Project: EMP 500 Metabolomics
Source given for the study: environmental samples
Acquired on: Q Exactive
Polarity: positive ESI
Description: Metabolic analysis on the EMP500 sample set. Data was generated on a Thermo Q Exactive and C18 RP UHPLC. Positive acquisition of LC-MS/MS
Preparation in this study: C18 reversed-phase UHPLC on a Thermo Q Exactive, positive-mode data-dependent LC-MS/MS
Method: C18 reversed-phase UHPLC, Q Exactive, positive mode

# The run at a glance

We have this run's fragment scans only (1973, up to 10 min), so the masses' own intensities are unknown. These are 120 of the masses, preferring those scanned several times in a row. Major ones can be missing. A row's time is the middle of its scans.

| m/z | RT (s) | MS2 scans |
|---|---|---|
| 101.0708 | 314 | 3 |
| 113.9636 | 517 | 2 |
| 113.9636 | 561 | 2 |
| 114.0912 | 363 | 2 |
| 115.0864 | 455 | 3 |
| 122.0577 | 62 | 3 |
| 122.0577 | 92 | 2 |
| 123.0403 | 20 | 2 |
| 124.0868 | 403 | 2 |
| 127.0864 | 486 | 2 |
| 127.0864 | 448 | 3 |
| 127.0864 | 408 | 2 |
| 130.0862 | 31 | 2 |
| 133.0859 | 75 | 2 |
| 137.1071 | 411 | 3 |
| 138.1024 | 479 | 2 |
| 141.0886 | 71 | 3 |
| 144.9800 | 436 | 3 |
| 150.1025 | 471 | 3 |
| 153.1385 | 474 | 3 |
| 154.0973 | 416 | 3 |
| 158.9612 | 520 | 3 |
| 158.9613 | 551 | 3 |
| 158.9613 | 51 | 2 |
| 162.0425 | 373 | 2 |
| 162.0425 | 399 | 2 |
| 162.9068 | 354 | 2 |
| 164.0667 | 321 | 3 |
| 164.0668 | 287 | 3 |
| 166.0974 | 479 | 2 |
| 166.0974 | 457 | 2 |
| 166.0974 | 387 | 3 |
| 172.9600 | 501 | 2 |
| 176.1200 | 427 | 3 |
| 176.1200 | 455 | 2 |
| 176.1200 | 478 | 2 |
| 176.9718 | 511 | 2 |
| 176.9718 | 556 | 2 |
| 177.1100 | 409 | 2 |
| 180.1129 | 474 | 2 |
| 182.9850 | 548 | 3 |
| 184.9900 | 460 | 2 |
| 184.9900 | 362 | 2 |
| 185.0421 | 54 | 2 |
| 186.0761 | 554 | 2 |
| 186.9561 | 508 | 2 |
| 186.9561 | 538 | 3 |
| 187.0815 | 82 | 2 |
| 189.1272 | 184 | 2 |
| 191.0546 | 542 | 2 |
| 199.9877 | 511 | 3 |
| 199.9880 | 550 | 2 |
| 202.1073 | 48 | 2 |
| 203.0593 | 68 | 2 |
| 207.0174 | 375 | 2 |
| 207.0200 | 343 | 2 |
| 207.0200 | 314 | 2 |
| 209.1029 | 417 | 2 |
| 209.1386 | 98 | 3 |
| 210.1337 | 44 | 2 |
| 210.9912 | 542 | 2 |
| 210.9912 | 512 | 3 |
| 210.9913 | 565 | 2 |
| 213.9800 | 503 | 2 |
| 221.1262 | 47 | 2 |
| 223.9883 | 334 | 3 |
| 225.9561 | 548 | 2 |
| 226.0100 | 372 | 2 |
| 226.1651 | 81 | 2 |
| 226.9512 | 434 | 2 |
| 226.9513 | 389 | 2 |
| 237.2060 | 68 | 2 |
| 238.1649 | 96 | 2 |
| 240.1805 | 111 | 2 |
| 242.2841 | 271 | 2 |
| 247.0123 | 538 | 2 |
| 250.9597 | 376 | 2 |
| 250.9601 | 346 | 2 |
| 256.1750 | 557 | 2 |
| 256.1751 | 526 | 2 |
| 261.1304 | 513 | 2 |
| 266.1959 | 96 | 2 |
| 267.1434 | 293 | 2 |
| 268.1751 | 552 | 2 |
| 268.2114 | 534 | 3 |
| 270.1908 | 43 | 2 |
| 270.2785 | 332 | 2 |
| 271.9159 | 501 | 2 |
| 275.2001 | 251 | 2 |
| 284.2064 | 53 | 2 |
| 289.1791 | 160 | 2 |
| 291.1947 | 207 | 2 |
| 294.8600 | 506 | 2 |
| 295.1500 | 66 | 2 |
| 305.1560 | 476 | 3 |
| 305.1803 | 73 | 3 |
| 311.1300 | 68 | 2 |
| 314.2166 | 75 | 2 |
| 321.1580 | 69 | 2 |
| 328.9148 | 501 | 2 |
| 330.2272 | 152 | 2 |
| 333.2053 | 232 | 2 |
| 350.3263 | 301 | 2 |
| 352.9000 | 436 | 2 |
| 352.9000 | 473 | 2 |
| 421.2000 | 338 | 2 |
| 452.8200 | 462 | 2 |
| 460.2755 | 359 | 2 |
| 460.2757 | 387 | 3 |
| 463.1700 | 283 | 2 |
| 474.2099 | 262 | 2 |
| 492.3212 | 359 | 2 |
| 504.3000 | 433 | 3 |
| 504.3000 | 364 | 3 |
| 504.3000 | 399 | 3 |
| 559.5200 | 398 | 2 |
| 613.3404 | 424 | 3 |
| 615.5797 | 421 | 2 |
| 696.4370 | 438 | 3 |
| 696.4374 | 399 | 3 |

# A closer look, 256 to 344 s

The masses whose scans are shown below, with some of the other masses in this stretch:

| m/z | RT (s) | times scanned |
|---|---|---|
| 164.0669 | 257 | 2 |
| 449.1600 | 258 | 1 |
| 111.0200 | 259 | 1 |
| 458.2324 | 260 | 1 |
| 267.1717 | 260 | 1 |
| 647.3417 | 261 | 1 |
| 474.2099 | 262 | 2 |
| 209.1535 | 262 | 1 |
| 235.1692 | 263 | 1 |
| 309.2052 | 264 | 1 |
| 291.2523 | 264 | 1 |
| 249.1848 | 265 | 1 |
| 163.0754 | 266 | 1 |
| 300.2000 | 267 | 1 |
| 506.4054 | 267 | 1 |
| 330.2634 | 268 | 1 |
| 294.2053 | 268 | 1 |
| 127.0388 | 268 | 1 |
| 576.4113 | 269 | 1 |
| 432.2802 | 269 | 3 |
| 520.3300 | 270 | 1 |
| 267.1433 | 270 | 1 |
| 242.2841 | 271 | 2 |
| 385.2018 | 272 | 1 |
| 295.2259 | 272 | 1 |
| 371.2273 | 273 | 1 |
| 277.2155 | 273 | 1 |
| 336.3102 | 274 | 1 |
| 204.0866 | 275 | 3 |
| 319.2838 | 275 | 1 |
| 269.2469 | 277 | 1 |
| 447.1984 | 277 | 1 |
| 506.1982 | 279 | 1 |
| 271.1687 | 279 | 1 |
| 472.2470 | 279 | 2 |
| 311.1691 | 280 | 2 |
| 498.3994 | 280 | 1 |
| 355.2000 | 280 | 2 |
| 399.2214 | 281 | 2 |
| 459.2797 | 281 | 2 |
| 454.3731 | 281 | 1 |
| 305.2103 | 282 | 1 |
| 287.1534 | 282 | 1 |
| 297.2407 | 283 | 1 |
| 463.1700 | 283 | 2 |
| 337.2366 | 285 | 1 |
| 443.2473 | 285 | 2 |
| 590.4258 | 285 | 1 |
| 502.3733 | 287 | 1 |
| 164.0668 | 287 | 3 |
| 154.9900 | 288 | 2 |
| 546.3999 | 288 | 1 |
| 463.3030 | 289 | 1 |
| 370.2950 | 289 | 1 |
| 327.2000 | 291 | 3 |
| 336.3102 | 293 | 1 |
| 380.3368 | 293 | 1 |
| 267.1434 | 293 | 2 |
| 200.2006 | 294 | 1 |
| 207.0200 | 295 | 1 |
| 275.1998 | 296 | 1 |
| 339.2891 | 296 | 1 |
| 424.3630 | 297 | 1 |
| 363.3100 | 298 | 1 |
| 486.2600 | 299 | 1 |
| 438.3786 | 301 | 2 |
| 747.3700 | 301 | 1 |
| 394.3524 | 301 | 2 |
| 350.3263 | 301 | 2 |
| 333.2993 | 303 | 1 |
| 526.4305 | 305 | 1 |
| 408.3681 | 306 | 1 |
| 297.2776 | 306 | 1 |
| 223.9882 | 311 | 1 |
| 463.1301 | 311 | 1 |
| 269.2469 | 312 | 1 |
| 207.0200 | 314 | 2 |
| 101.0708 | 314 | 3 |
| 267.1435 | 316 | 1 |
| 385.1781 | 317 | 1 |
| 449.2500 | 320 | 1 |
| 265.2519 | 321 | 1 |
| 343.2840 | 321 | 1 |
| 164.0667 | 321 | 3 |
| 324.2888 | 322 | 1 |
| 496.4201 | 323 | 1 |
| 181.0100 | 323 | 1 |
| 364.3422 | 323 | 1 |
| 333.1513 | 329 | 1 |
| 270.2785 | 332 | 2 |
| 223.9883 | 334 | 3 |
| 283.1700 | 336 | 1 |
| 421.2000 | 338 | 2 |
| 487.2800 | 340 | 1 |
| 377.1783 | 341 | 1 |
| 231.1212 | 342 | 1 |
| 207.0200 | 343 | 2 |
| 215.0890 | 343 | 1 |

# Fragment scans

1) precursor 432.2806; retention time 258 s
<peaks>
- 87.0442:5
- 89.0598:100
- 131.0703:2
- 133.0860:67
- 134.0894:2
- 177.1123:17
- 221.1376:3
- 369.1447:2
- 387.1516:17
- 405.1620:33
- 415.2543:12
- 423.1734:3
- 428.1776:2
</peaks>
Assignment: Likely Nonaethylene glycol, OCCOCCOCCOCCOCCOCCOCCOCCOCCO (C18H38O10, [M+NH4]+). Likely class: Organooxygen compounds.
Peak assignments: 87.0442 = C4H7O2+; 89.0598 = C4H9O2+; 177.1123 = C8H17O4+; 415.2543 = C18H39O10+ (loss of NH3)
Ranked candidates for C18H38O10 [M+NH4]+: Nonaethylene glycol, OCCOCCOCCOCCOCCOCCOCCOCCOCCO (85%); something else (15%)

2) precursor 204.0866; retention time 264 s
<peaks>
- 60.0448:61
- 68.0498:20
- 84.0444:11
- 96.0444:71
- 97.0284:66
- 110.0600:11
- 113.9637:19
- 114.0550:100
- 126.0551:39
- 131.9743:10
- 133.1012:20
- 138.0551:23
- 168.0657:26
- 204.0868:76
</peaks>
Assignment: Composition C8H14NO5+; not identified further. Likely class: Organooxygen compounds.
Peak assignments: 60.0448 = C2H6NO+ (loss of C6H8O4); 68.0498 = C4H6N+ (loss of C4H8O5); 84.0444 = C4H6NO+ (loss of C4H8O4); 96.0444 = C5H6NO+ (loss of C3H8O4); 97.0284 = C5H5O2+ (loss of C3H9NO3); 110.0600 = C6H8NO+ (loss of C2H6O4); 114.0550 = C5H8NO2+ (loss of C3H6O3); 126.0551 = C6H8NO2+ (loss of C2H6O3); 138.0551 = C7H8NO2+; 168.0657 = C8H10NO3+ (loss of 2 H2O); 204.0868 = C8H14NO5+ (precursor)

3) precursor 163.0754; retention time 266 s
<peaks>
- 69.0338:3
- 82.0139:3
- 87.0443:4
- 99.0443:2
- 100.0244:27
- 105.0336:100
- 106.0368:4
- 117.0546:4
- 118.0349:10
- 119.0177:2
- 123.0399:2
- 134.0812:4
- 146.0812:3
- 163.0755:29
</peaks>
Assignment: Composition C10H11O2+; not identified further.
Peak assignments: 105.0336 = C7H5O+ (loss of C3H6O); 163.0755 = C10H11O2+ (precursor)

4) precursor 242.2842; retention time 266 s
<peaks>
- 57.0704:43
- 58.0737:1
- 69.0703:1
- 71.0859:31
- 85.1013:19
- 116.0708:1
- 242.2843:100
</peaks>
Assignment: Composition C16H36N+; not identified further. Likely class: Organonitrogen compounds.
Peak assignments: 57.0704 = C4H9+ (loss of C12H27N); 71.0859 = C5H11+ (loss of C11H25N); 85.1013 = C6H13+ (loss of C10H23N); 242.2843 = C16H36N+ (precursor)

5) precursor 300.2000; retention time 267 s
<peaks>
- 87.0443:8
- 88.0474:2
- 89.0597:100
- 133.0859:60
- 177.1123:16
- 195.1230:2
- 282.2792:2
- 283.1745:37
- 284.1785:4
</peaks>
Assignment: Hexaethylene glycol, OCCOCCOCCOCCOCCOCCO; C12H26O7, [M+NH4]+. No standard was run. Likely class: Organooxygen compounds.
Peak assignments: 87.0443 = C4H7O2+; 89.0597 = C4H9O2+; 283.1745 = C12H27O7+ (loss of NH3)
Ranked candidates for C12H26O7 [M+NH4]+: Hexaethylene glycol, OCCOCCOCCOCCOCCOCCO (93%); something else (7%)

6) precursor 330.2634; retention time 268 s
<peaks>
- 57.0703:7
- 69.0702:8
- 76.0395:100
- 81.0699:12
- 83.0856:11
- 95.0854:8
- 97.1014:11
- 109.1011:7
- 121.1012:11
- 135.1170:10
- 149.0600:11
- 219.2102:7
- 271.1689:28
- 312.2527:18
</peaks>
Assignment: Level 2: 3-hydroxyhexadecanoyl glycine | C18H35NO4 | [M+H]+ | CCCCCCCCCCCCCC(O)CC(=O)NCC(=O)O Chain isomers are possible. Class: Organic acids and derivatives > Carboxylic acids and derivatives.
Peak assignments: 57.0703 = C4H9+; 69.0702 = C5H9+; 76.0395 = C2H6NO2+; 81.0699 = C6H9+; 83.0856 = C6H11+; 95.0854 = C7H11+; 97.1014 = C7H13+; 109.1011 = C8H13+; 121.1012 = C9H13+; 135.1170 = C10H15+; 219.2102 = C16H27+; 312.2527 = C18H34NO3+ (loss of H2O)

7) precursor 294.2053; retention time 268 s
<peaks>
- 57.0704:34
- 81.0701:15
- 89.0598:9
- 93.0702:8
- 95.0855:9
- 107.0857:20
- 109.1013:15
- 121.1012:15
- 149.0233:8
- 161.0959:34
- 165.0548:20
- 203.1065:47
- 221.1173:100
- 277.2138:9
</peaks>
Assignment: Best ion formula, uncertain: C17H28NO3+. Another ion of the same compound would help confirm this.
Peak assignments: 57.0704 = C4H9+; 81.0701 = C6H9+; 93.0702 = C7H9+; 95.0855 = C7H11+ (loss of C10H17NO3); 107.0857 = C8H11+ (loss of C9H17NO3); 109.1013 = C8H13+ (loss of C9H15NO3); 121.1012 = C9H13+ (loss of C8H15NO3); 149.0233 = C8H5O3+; 161.0959 = C11H13O+ (loss of C6H15NO2); 165.0548 = C9H9O3+ (loss of C8H19N); 221.1173 = C13H17O3+ (loss of C4H11N)

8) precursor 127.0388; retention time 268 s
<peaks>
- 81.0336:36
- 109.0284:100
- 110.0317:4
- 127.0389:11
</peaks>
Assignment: Composition C6H7O3+; not identified further.
Peak assignments: 81.0336 = C5H5O+ (loss of CH2O2); 109.0284 = C6H5O2+ (loss of H2O); 127.0389 = C6H7O3+ (precursor)

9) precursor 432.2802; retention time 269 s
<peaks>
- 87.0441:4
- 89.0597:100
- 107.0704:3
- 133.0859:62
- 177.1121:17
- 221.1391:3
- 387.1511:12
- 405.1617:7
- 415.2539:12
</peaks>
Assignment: Likely Nonaethylene glycol, OCCOCCOCCOCCOCCOCCOCCOCCOCCO (C18H38O10, [M+NH4]+). Likely class: Organooxygen compounds.
Peak assignments: 87.0441 = C4H7O2+; 89.0597 = C4H9O2+; 177.1121 = C8H17O4+; 415.2539 = C18H39O10+ (loss of NH3)
Ranked candidates for C18H38O10 [M+NH4]+: Nonaethylene glycol, OCCOCCOCCOCCOCCOCCOCCOCCOCCO (87%); something else (13%)

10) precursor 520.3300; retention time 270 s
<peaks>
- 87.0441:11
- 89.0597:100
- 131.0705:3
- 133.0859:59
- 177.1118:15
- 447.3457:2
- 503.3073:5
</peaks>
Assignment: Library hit: undecaethylene glycol; C22H46O12; [M+NH4]+; OCCOCCOCCOCCOCCOCCOCCOCCOCCOCCOCCO. (Organooxygen compounds).
Peak assignments: 87.0441 = C4H7O2+; 89.0597 = C4H9O2+; 131.0705 = C6H11O3+; 177.1118 = C8H17O4+; 503.3073 = C22H47O12+ (loss of NH3)

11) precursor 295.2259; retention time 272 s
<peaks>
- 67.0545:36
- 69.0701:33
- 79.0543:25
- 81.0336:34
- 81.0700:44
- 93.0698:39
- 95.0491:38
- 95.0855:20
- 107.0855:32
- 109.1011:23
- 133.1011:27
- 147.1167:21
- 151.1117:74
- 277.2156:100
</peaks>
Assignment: A weak lead: FA 18:3;O, C18H30O3, [M+H]+.
Peak assignments: 67.0545 = C5H7+; 69.0701 = C5H9+; 79.0543 = C6H7+; 81.0336 = C5H5O+; 81.0700 = C6H9+; 93.0698 = C7H9+; 95.0491 = C6H7O+; 95.0855 = C7H11+; 107.0855 = C8H11+ (loss of C10H20O3); 109.1011 = C8H13+ (loss of C10H18O3); 147.1167 = C11H15+ (loss of C7H16O3); 151.1117 = C10H15O+ (loss of C8H16O2); 277.2156 = C18H29O2+ (loss of H2O)

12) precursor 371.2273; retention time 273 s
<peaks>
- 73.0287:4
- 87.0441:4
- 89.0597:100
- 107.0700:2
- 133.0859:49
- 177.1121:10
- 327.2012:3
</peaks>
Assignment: Likely Octaethylene glycol, OCCOCCOCCOCCOCCOCCOCCOCCO (C16H34O9, [M+H]+). Likely class: Organooxygen compounds.
Peak assignments: 87.0441 = C4H7O2+; 89.0597 = C4H9O2+; 177.1121 = C8H17O4+ (loss of C8H18O5)
Ranked candidates for C16H34O9 [M+H]+: Octaethylene glycol, OCCOCCOCCOCCOCCOCCOCCOCCO (74%); something else (26%)

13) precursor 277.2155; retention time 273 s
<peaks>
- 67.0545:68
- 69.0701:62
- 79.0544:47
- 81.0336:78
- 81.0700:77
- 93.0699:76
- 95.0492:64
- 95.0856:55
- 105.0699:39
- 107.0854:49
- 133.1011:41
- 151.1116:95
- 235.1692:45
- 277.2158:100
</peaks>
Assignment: Comes out with scan 11, and the two masses fit one molecule, C18H30O3, as [M+H]+ there and [M+H-H2O]+ here. The ion is then C18H29O2+.
Peak assignments: 67.0545 = C5H7+; 69.0701 = C5H9+; 79.0544 = C6H7+ (loss of C12H22O2); 81.0336 = C5H5O+ (loss of C13H24O); 81.0700 = C6H9+ (loss of C12H20O2); 93.0699 = C7H9+ (loss of C11H20O2); 95.0492 = C6H7O+ (loss of C12H22O); 95.0856 = C7H11+ (loss of C11H18O2); 105.0699 = C8H9+ (loss of C10H20O2); 107.0854 = C8H11+ (loss of C10H18O2); 151.1116 = C10H15O+ (loss of C8H14O); 235.1692 = C15H23O2+ (loss of C3H6); 277.2158 = C18H29O2+ (precursor)

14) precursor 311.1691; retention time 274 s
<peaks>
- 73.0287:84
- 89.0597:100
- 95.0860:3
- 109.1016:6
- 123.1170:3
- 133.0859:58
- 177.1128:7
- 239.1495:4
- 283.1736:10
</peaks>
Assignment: Likely formula C13H26O8 ([M+H]+, ion C13H27O8+). Likely class: Carboxylic acids and derivatives.
Peak assignments: 73.0287 = C3H5O2+; 89.0597 = C4H9O2+; 109.1016 = C8H13+; 177.1128 = C8H17O4+ (loss of C5H10O4)
Ranked candidates for C13H26O8 [M+H]+: O=COCCOCCOCCOCCOCCOCCO (58%); O=C(O)CCOCCOCCOCCOCCOCCO (3%); something else (39%)

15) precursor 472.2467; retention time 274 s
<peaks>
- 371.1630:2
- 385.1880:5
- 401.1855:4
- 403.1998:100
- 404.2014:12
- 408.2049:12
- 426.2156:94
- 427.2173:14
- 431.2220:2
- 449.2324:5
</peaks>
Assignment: Formula candidates: C23H39NO7P+ 0.11. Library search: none.

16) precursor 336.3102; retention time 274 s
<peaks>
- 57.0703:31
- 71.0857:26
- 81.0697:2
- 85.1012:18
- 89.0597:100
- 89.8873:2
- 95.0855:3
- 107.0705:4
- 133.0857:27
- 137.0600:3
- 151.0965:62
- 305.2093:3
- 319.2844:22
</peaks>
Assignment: Likely Triethylene Glycol Monododecyl Ether, CCCCCCCCCCCCOCCOCCOCCO or a close isomer (C18H38O4, [M+NH4]+). Likely class: Organooxygen compounds.
Peak assignments: 57.0703 = C4H9+; 71.0857 = C5H11+; 85.1012 = C6H13+; 107.0705 = C4H11O3+; 151.0965 = C6H15O4+ (loss of C12H27N); 319.2844 = C18H39O4+ (loss of NH3)

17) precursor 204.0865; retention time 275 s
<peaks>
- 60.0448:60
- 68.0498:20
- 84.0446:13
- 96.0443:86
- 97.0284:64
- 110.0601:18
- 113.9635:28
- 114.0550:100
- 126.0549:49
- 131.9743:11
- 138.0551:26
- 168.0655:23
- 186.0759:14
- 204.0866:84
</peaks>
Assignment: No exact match. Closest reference: Glucosamine, NC1C(O)OC(CO)C(O)C1O ([M+H-H2O]+ 162.0761), shifted by +42.0106 (+C2H2O). Ion formula C8H14NO5+. Treat the relationship as a lead only.
Peak assignments: 60.0448 = C2H6NO+ (loss of C6H8O4); 68.0498 = C4H6N+ (loss of C4H8O5); 84.0446 = C4H6NO+ (loss of C4H8O4); 96.0443 = C5H6NO+ (loss of C3H8O4); 97.0284 = C5H5O2+ (loss of C3H9NO3); 110.0601 = C6H8NO+ (loss of C2H6O4); 114.0550 = C5H8NO2+ (loss of C3H6O3); 126.0549 = C6H8NO2+ (loss of C2H6O3); 138.0551 = C7H8NO2+; 168.0655 = C8H10NO3+ (loss of 2 H2O); 186.0759 = C8H12NO4+ (loss of H2O); 204.0866 = C8H14NO5+ (precursor)

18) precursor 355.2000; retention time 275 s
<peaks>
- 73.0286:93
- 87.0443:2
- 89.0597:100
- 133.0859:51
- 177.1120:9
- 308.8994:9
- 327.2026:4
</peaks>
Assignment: Fragments with one fitting formula: 89.0597 C4H9O2+, 73.0286 C3H5O2+. No formula scored well. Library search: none.

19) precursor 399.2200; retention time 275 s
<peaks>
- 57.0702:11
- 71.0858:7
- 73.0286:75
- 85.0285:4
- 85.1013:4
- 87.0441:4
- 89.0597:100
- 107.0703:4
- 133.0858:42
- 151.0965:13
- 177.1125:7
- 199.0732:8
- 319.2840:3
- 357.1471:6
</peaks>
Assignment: Likely formula C17H34O10 ([M+H]+, ion C17H35O10+).
Peak assignments: 57.0702 = C4H9+; 71.0858 = C5H11+; 73.0286 = C3H5O2+; 85.1013 = C6H13+; 89.0597 = C4H9O2+; 151.0965 = C6H15O4+; 177.1125 = C8H17O4+
Ranked candidates for C17H34O10 [M+H]+: O=COCCOCCOCCOCCOCCOCCOCCOCCO (in silico) (17%); O=C(O)CCOCCOCCOCCOCCOCCOCCOCCO (15%); something else (68%)

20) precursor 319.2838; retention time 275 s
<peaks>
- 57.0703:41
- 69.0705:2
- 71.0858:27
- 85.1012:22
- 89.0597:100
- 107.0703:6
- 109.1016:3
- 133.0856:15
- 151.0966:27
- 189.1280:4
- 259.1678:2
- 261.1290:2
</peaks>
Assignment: Appears at about the same time as scan 16, and together they fit one molecule, C18H38O4, as [M+NH4]+ there and [M+H]+ here. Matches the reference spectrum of Triethylene Glycol Monododecyl Ether. Formula C18H38O4, ion [M+H]+, structure CCCCCCCCCCCCOCCOCCOCCO. Branching and double-bond position are not determined by this spectrum.
Peak assignments: 57.0703 = C4H9+; 71.0858 = C5H11+; 85.1012 = C6H13+; 107.0703 = C4H11O3+; 151.0966 = C6H15O4+ (loss of C12H24)

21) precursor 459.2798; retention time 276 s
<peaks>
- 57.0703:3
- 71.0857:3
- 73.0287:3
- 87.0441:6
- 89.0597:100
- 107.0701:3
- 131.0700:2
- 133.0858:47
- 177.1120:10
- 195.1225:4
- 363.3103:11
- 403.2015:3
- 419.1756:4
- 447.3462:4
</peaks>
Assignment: [M+H]+ of C20H42O11; best candidate, uncertain: decaethylene glycol, OCCOCCOCCOCCOCCOCCOCCOCCOCCOCCO. Likely class: Organooxygen compounds.
Peak assignments: 87.0441 = C4H7O2+; 89.0597 = C4H9O2+; 177.1120 = C8H17O4+; 195.1225 = C8H19O5+
Ranked candidates for C20H42O11 [M+H]+: decaethylene glycol, OCCOCCOCCOCCOCCOCCOCCOCCOCCOCCO (66%); something else (34%)

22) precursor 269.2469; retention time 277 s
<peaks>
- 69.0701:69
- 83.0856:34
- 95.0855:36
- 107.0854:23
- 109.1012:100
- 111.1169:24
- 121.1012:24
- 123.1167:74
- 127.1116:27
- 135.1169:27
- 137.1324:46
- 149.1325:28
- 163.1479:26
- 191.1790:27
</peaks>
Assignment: Likely formula C17H32O2 ([M+H]+, ion C17H33O2+).
Peak assignments: 69.0701 = C5H9+; 83.0856 = C6H11+ (loss of C11H22O2); 95.0855 = C7H11+ (loss of C10H22O2); 107.0854 = C8H11+; 109.1012 = C8H13+ (loss of C9H20O2); 111.1169 = C8H15+ (loss of C9H18O2); 121.1012 = C9H13+; 123.1167 = C9H15+ (loss of C8H18O2); 127.1116 = C8H15O+ (loss of C9H18O); 135.1169 = C10H15+; 137.1324 = C10H17+ (loss of C7H16O2); 191.1790 = C14H23+
Ranked candidates for C17H32O2 [M+H]+: CC(O)CC1C(C)(O)CCC2C(C)(C)CCCC21C (16%); something else (84%)

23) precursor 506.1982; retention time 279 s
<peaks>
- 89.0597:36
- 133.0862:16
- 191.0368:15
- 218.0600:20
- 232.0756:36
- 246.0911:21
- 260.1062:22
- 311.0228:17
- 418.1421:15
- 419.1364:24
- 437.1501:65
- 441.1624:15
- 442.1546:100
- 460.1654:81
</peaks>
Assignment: Fragments with one fitting formula: 89.0597 C4H9O2+. No formula scored well. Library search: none.

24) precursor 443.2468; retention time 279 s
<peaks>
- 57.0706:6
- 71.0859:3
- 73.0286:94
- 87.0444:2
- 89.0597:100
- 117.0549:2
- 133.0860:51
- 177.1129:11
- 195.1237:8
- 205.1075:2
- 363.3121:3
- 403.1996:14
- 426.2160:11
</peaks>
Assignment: Likely formula C19H38O11 ([M+H]+, ion C19H39O11+).
Peak assignments: 57.0706 = C4H9+; 73.0286 = C3H5O2+; 89.0597 = C4H9O2+; 177.1129 = C8H17O4+; 195.1237 = C8H19O5+
Ranked candidates for C19H38O11 [M+H]+: O=COCCOCCOCCOCCOCCOCCOCCOCCOCCO (in silico) (17%); O=C(O)CCOCCOCCOCCOCCOCCOCCOCCOCCO (5%); something else (78%)

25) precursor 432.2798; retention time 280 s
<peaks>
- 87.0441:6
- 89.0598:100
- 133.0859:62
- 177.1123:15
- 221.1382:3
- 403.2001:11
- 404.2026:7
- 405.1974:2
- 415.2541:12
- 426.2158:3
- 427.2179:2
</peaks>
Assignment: Likely Nonaethylene glycol, OCCOCCOCCOCCOCCOCCOCCOCCOCCO (C18H38O10, [M+NH4]+). Likely class: Organooxygen compounds.
Peak assignments: 87.0441 = C4H7O2+; 89.0598 = C4H9O2+; 177.1123 = C8H17O4+; 415.2541 = C18H39O10+ (loss of NH3)
Ranked candidates for C18H38O10 [M+NH4]+: Nonaethylene glycol, OCCOCCOCCOCCOCCOCCOCCOCCOCCO (87%); something else (13%)

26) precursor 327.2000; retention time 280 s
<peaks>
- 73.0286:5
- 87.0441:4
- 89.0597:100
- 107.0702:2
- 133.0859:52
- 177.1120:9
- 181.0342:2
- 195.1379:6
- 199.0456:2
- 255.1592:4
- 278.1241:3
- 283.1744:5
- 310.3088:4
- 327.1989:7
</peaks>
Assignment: Likely heptaethylene glycol, OCCOCCOCCOCCOCCOCCOCCO (C14H30O8, [M+H]+). Likely class: Organooxygen compounds.
Peak assignments: 73.0286 = C3H5O2+; 87.0441 = C4H7O2+; 89.0597 = C4H9O2+; 177.1120 = C8H17O4+ (loss of C6H14O4); 195.1379 = C12H19O2+; 255.1592 = C14H23O4+; 283.1744 = C12H27O7+ (loss of C2H4O); 327.1989 = C14H31O8+ (precursor)
Ranked candidates for C14H30O8 [M+H]+: heptaethylene glycol, OCCOCCOCCOCCOCCOCCOCCO (73%); something else (27%)

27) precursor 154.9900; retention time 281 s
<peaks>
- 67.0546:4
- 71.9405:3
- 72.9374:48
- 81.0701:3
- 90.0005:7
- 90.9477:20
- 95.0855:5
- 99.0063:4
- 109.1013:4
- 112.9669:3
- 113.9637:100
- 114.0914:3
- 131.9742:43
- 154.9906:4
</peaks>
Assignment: Likely inorganic or metal-containing ion.

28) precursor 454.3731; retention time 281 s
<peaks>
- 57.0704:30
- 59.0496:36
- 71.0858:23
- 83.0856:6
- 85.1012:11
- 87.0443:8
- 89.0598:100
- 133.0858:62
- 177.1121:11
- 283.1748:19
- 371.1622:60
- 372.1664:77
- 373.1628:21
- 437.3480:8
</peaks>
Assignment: Tentatively CCCCCCCCCCCOCCOCCOCCOCCOCCOCCO or a related isomer (C23H48O7, [M+NH4]+).
Peak assignments: 57.0704 = C4H9+; 59.0496 = C3H7O+; 71.0858 = C5H11+; 83.0856 = C6H11+; 85.1012 = C6H13+; 87.0443 = C4H7O2+; 89.0598 = C4H9O2+; 177.1121 = C8H17O4+; 283.1748 = C12H27O7+ (loss of C11H25N); 437.3480 = C23H49O7+ (loss of NH3)
Ranked candidates for C23H48O7 [M+NH4]+: CCCCCCCCCCCOCCOCCOCCOCCOCCOCCO (37%); CCCCCCC(CCCC)OCCOCCOCCOCCOCCOCCO (7%); CCCCCCCCCCCCOCC(O)COCCOCCOCCOCCO (4%); CCCCCCOCCOCCOCCOCCOCCOCCOCCCCC (4%); CCCCCCCCCCCCOCCCOCCOCCOCC(O)OCCO (4%); something else (44%)

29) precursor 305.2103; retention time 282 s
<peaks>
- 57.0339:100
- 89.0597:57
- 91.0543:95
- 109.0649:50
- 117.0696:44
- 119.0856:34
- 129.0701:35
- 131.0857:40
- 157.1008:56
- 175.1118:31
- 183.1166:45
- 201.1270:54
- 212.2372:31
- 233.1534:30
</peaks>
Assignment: A weak lead: FA 18:5;O methyl ester, C19H28O3, [M+H]+.
Peak assignments: 57.0339 = C3H5O+; 91.0543 = C7H7+; 109.0649 = C7H9O+ (loss of C12H20O2); 117.0696 = C9H9+ (loss of C10H20O3); 119.0856 = C9H11+ (loss of C10H18O3); 129.0701 = C10H9+ (loss of C9H20O3); 131.0857 = C10H11+ (loss of C9H18O3); 157.1008 = C12H13+ (loss of C7H16O3); 175.1118 = C12H15O+ (loss of C7H14O2); 201.1270 = C14H17O+ (loss of C5H12O2); 233.1534 = C15H21O2+ (loss of C4H8O)

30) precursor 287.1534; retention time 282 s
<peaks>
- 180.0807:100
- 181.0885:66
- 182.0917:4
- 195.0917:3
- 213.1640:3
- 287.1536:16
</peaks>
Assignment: Likely formula C20H18N2 ([M+H]+, ion C20H19N2+).
Peak assignments: 180.0807 = C13H10N+ (loss of C7H9N); 181.0885 = C13H11N+•; 287.1536 = C20H19N2+ (precursor)

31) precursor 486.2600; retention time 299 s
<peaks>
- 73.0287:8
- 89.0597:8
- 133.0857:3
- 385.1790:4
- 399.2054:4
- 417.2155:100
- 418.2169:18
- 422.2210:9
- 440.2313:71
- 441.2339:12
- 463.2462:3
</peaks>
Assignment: Fragments with one fitting formula: 89.0597 C4H9O2+, 73.0287 C3H5O2+. Formula candidates: C24H41NO7P+ 0.35; C26H36N3O6+ 0.13. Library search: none.

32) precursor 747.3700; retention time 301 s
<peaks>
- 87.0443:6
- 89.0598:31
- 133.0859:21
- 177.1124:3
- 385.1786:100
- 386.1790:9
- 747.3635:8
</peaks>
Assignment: Fragments with one fitting formula: 89.0598 C4H9O2+, 87.0443 C4H7O2+. No formula scored well. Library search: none.

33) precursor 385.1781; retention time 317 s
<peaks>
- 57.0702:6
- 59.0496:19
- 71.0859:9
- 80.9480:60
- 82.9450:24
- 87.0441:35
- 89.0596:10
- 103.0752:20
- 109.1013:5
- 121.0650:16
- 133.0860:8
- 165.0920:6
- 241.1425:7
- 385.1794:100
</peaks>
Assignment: Fragments with one fitting formula: 121.0650 C8H9O+, 109.1013 C8H13+, 89.0596 C4H9O2+, 87.0441 C4H7O2+, 71.0859 C5H11+, 59.0496 C3H7O+, 57.0702 C4H9+. No formula scored well. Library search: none.

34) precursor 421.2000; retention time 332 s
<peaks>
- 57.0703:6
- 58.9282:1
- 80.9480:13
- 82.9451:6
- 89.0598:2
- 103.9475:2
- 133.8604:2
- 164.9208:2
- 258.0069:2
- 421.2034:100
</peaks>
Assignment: Fragments with one fitting formula: 89.0598 C4H9O2+, 57.0703 C4H9+. No formula scored well. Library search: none.

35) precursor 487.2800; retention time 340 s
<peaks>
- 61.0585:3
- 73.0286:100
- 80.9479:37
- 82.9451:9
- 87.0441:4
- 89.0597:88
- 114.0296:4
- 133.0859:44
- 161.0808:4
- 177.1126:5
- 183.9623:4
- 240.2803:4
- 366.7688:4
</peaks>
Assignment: Fragments with one fitting formula: 89.0597 C4H9O2+, 73.0286 C3H5O2+. Formula candidates: C27H39N2O6+ 0.44; C23H45NaO7P+ 0.22. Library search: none.

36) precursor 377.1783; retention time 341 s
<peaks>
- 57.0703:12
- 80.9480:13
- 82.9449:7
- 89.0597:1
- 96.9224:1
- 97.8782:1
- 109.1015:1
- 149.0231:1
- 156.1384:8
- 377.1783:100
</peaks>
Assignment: Composition C15H30NaO9+; not identified further. Another ion of the same compound would help confirm this.

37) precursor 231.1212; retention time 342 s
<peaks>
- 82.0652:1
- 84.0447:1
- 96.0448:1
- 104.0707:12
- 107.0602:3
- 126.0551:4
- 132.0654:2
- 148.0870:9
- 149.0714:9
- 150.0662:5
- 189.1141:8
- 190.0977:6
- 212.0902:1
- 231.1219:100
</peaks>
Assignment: Fragments with one fitting formula: 107.0602 C6H7N2+, 96.0448 C5H6NO+, 84.0447 C4H6NO+, 82.0652 C5H8N+. No formula scored well. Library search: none.

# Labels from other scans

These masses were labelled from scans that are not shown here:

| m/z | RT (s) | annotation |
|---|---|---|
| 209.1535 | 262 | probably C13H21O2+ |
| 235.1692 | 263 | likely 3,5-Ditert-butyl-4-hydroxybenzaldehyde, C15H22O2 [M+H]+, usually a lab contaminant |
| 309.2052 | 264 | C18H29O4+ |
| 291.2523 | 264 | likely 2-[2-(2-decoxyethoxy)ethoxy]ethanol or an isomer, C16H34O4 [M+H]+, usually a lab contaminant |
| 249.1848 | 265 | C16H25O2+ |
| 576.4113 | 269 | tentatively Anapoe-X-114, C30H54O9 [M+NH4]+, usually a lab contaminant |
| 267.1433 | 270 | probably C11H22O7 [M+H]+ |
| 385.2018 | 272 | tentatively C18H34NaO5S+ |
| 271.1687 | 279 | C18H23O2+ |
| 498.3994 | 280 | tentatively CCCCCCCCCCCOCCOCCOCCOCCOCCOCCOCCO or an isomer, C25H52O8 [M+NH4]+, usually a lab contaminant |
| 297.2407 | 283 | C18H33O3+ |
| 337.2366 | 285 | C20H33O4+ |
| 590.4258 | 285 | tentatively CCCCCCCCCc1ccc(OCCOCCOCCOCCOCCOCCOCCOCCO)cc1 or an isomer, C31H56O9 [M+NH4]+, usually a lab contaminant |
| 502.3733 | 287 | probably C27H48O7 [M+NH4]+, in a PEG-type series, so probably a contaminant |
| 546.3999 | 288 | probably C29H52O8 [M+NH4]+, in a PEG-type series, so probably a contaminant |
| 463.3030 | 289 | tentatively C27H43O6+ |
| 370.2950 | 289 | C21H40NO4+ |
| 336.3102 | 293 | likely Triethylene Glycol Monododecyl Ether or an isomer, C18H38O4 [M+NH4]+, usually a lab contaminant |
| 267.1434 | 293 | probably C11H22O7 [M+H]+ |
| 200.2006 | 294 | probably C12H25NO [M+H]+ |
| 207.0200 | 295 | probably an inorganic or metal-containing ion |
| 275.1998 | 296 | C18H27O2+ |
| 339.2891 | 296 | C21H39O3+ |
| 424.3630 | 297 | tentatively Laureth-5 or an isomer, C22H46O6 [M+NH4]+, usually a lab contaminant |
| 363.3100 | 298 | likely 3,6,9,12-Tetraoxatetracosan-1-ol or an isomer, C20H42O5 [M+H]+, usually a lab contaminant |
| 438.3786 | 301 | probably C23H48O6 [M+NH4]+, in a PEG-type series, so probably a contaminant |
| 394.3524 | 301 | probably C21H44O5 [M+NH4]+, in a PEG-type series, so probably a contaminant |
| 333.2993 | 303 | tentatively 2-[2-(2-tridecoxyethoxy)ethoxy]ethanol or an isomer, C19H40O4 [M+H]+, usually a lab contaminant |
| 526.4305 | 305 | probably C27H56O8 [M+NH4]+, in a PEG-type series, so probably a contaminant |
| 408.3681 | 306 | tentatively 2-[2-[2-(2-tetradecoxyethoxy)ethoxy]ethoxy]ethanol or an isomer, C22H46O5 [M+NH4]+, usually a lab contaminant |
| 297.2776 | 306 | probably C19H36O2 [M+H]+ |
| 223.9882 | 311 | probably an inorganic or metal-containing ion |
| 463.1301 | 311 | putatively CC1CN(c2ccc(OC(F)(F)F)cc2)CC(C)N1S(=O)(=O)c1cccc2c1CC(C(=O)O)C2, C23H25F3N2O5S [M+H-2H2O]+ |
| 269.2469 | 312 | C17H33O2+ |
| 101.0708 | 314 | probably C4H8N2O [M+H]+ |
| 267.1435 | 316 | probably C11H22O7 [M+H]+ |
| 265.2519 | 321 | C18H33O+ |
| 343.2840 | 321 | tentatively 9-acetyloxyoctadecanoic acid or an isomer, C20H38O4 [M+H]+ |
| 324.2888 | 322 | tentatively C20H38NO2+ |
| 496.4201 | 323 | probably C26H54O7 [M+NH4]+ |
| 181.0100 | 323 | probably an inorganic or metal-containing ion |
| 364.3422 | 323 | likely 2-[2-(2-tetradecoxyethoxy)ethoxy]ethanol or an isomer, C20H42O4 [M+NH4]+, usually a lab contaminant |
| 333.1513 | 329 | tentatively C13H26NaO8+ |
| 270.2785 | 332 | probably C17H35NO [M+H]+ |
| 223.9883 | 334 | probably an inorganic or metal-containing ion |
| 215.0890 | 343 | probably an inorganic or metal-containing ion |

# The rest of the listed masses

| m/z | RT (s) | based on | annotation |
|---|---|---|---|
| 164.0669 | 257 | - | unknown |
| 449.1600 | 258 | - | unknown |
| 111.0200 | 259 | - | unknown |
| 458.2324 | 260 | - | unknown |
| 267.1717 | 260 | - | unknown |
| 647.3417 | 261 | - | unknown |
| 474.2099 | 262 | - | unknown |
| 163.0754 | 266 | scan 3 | C10H11O2+ |
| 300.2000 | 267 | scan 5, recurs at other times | Hexaethylene glycol, C12H26O7 [M+NH4]+, usually a lab contaminant (perhaps background, or a peak's tail) |
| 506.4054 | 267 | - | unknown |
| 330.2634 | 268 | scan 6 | putatively 3-hydroxyhexadecanoyl glycine or an isomer, C18H35NO4 [M+H]+ |
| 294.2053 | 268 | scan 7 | tentatively C17H28NO3+ |
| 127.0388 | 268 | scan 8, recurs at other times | C6H7O3+ (perhaps background, or a peak's tail) |
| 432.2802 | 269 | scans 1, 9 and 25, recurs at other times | likely Nonaethylene glycol, C18H38O10 [M+NH4]+, usually a lab contaminant (perhaps background, or a peak's tail) |
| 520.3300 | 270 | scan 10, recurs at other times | putatively undecaethylene glycol, C22H46O12 [M+NH4]+, usually a lab contaminant (perhaps background, or a peak's tail) |
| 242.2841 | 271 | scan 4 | C16H36N+ |
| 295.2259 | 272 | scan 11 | tentatively FA 18:3;O, C18H30O3 [M+H]+ |
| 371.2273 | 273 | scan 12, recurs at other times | likely Octaethylene glycol, C16H34O9 [M+H]+, usually a lab contaminant (perhaps background, or a peak's tail) |
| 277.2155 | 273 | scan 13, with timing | probably [M+H-H2O]+ of the molecule that gives 295.2259 (tentatively FA 18:3;O) |
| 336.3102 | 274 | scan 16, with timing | probably [M+NH4]+ of the molecule that gives 319.2838 (putatively Triethylene Glycol Monododecyl Ether or an isomer), usually a lab contaminant |
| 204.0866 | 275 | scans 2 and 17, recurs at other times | C8H14NO5+ (perhaps background, or a peak's tail) |
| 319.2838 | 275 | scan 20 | putatively Triethylene Glycol Monododecyl Ether or an isomer, C18H38O4 [M+H]+, usually a lab contaminant |
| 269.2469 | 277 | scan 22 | probably C17H32O2 [M+H]+ |
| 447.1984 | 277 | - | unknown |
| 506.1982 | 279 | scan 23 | unknown |
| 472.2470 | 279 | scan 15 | unknown |
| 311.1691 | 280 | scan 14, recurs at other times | probably C13H26O8 [M+H]+ (perhaps background, or a peak's tail) |
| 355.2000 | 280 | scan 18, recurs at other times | unknown (perhaps background, or a peak's tail) |
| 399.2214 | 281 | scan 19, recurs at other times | probably C17H34O10 [M+H]+ (perhaps background, or a peak's tail) |
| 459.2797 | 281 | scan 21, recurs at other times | tentatively decaethylene glycol, C20H42O11 [M+H]+, usually a lab contaminant (perhaps background, or a peak's tail) |
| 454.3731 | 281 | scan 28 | tentatively CCCCCCCCCCCOCCOCCOCCOCCOCCOCCO or an isomer, C23H48O7 [M+NH4]+, usually a lab contaminant |
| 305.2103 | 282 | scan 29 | tentatively FA 18:5;O methyl ester, C19H28O3 [M+H]+ |
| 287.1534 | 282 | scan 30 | probably C20H18N2 [M+H]+ |
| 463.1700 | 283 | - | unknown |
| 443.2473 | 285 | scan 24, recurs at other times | probably C19H38O11 [M+H]+ (perhaps background, or a peak's tail) |
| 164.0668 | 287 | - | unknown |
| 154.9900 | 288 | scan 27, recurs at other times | probably an inorganic or metal-containing ion (perhaps background, or a peak's tail) |
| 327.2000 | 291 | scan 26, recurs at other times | likely heptaethylene glycol, C14H30O8 [M+H]+, usually a lab contaminant (perhaps background, or a peak's tail) |
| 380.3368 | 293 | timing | probably [M+NH4]+ of the molecule that gives 363.3100 (likely 3,6,9,12-Tetraoxatetracosan-1-ol or an isomer), usually a lab contaminant |
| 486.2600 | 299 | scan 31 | unknown |
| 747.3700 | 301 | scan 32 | unknown |
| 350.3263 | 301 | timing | probably [M+NH4]+ of the molecule that gives 333.2993 (tentatively 2-[2-(2-tridecoxyethoxy)ethoxy]ethanol or an isomer), usually a lab contaminant |
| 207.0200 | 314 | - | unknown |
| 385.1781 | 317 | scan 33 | unknown |
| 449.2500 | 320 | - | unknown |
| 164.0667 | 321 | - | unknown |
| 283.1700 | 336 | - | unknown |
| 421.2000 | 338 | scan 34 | unknown |
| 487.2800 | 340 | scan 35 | unknown |
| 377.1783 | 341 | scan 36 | probably C15H30NaO9+ |
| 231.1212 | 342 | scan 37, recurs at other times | unknown (perhaps background, or a peak's tail) |
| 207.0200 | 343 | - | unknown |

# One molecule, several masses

- At 272 s, 2 masses probably come from one molecule, tentatively FA 18:3;O (C18H30O3): 295.2259 [M+H]+ and 277.2155 [M+H-H2O]+.
- At 275 s, 2 masses probably come from one molecule, putatively Triethylene Glycol Monododecyl Ether or an isomer (C18H38O4), usually a lab contaminant: 319.2838 [M+H]+ and 336.3102 [M+NH4]+.
- At 298 s, 2 masses probably come from one molecule, likely 3,6,9,12-Tetraoxatetracosan-1-ol or an isomer (C20H42O5), usually a lab contaminant: 363.3100 [M+H]+ and 380.3368 [M+NH4]+.
- At 303 s, 2 masses probably come from one molecule, tentatively 2-[2-(2-tridecoxyethoxy)ethoxy]ethanol or an isomer (C19H40O4), usually a lab contaminant: 333.2993 [M+H]+ and 350.3263 [M+NH4]+.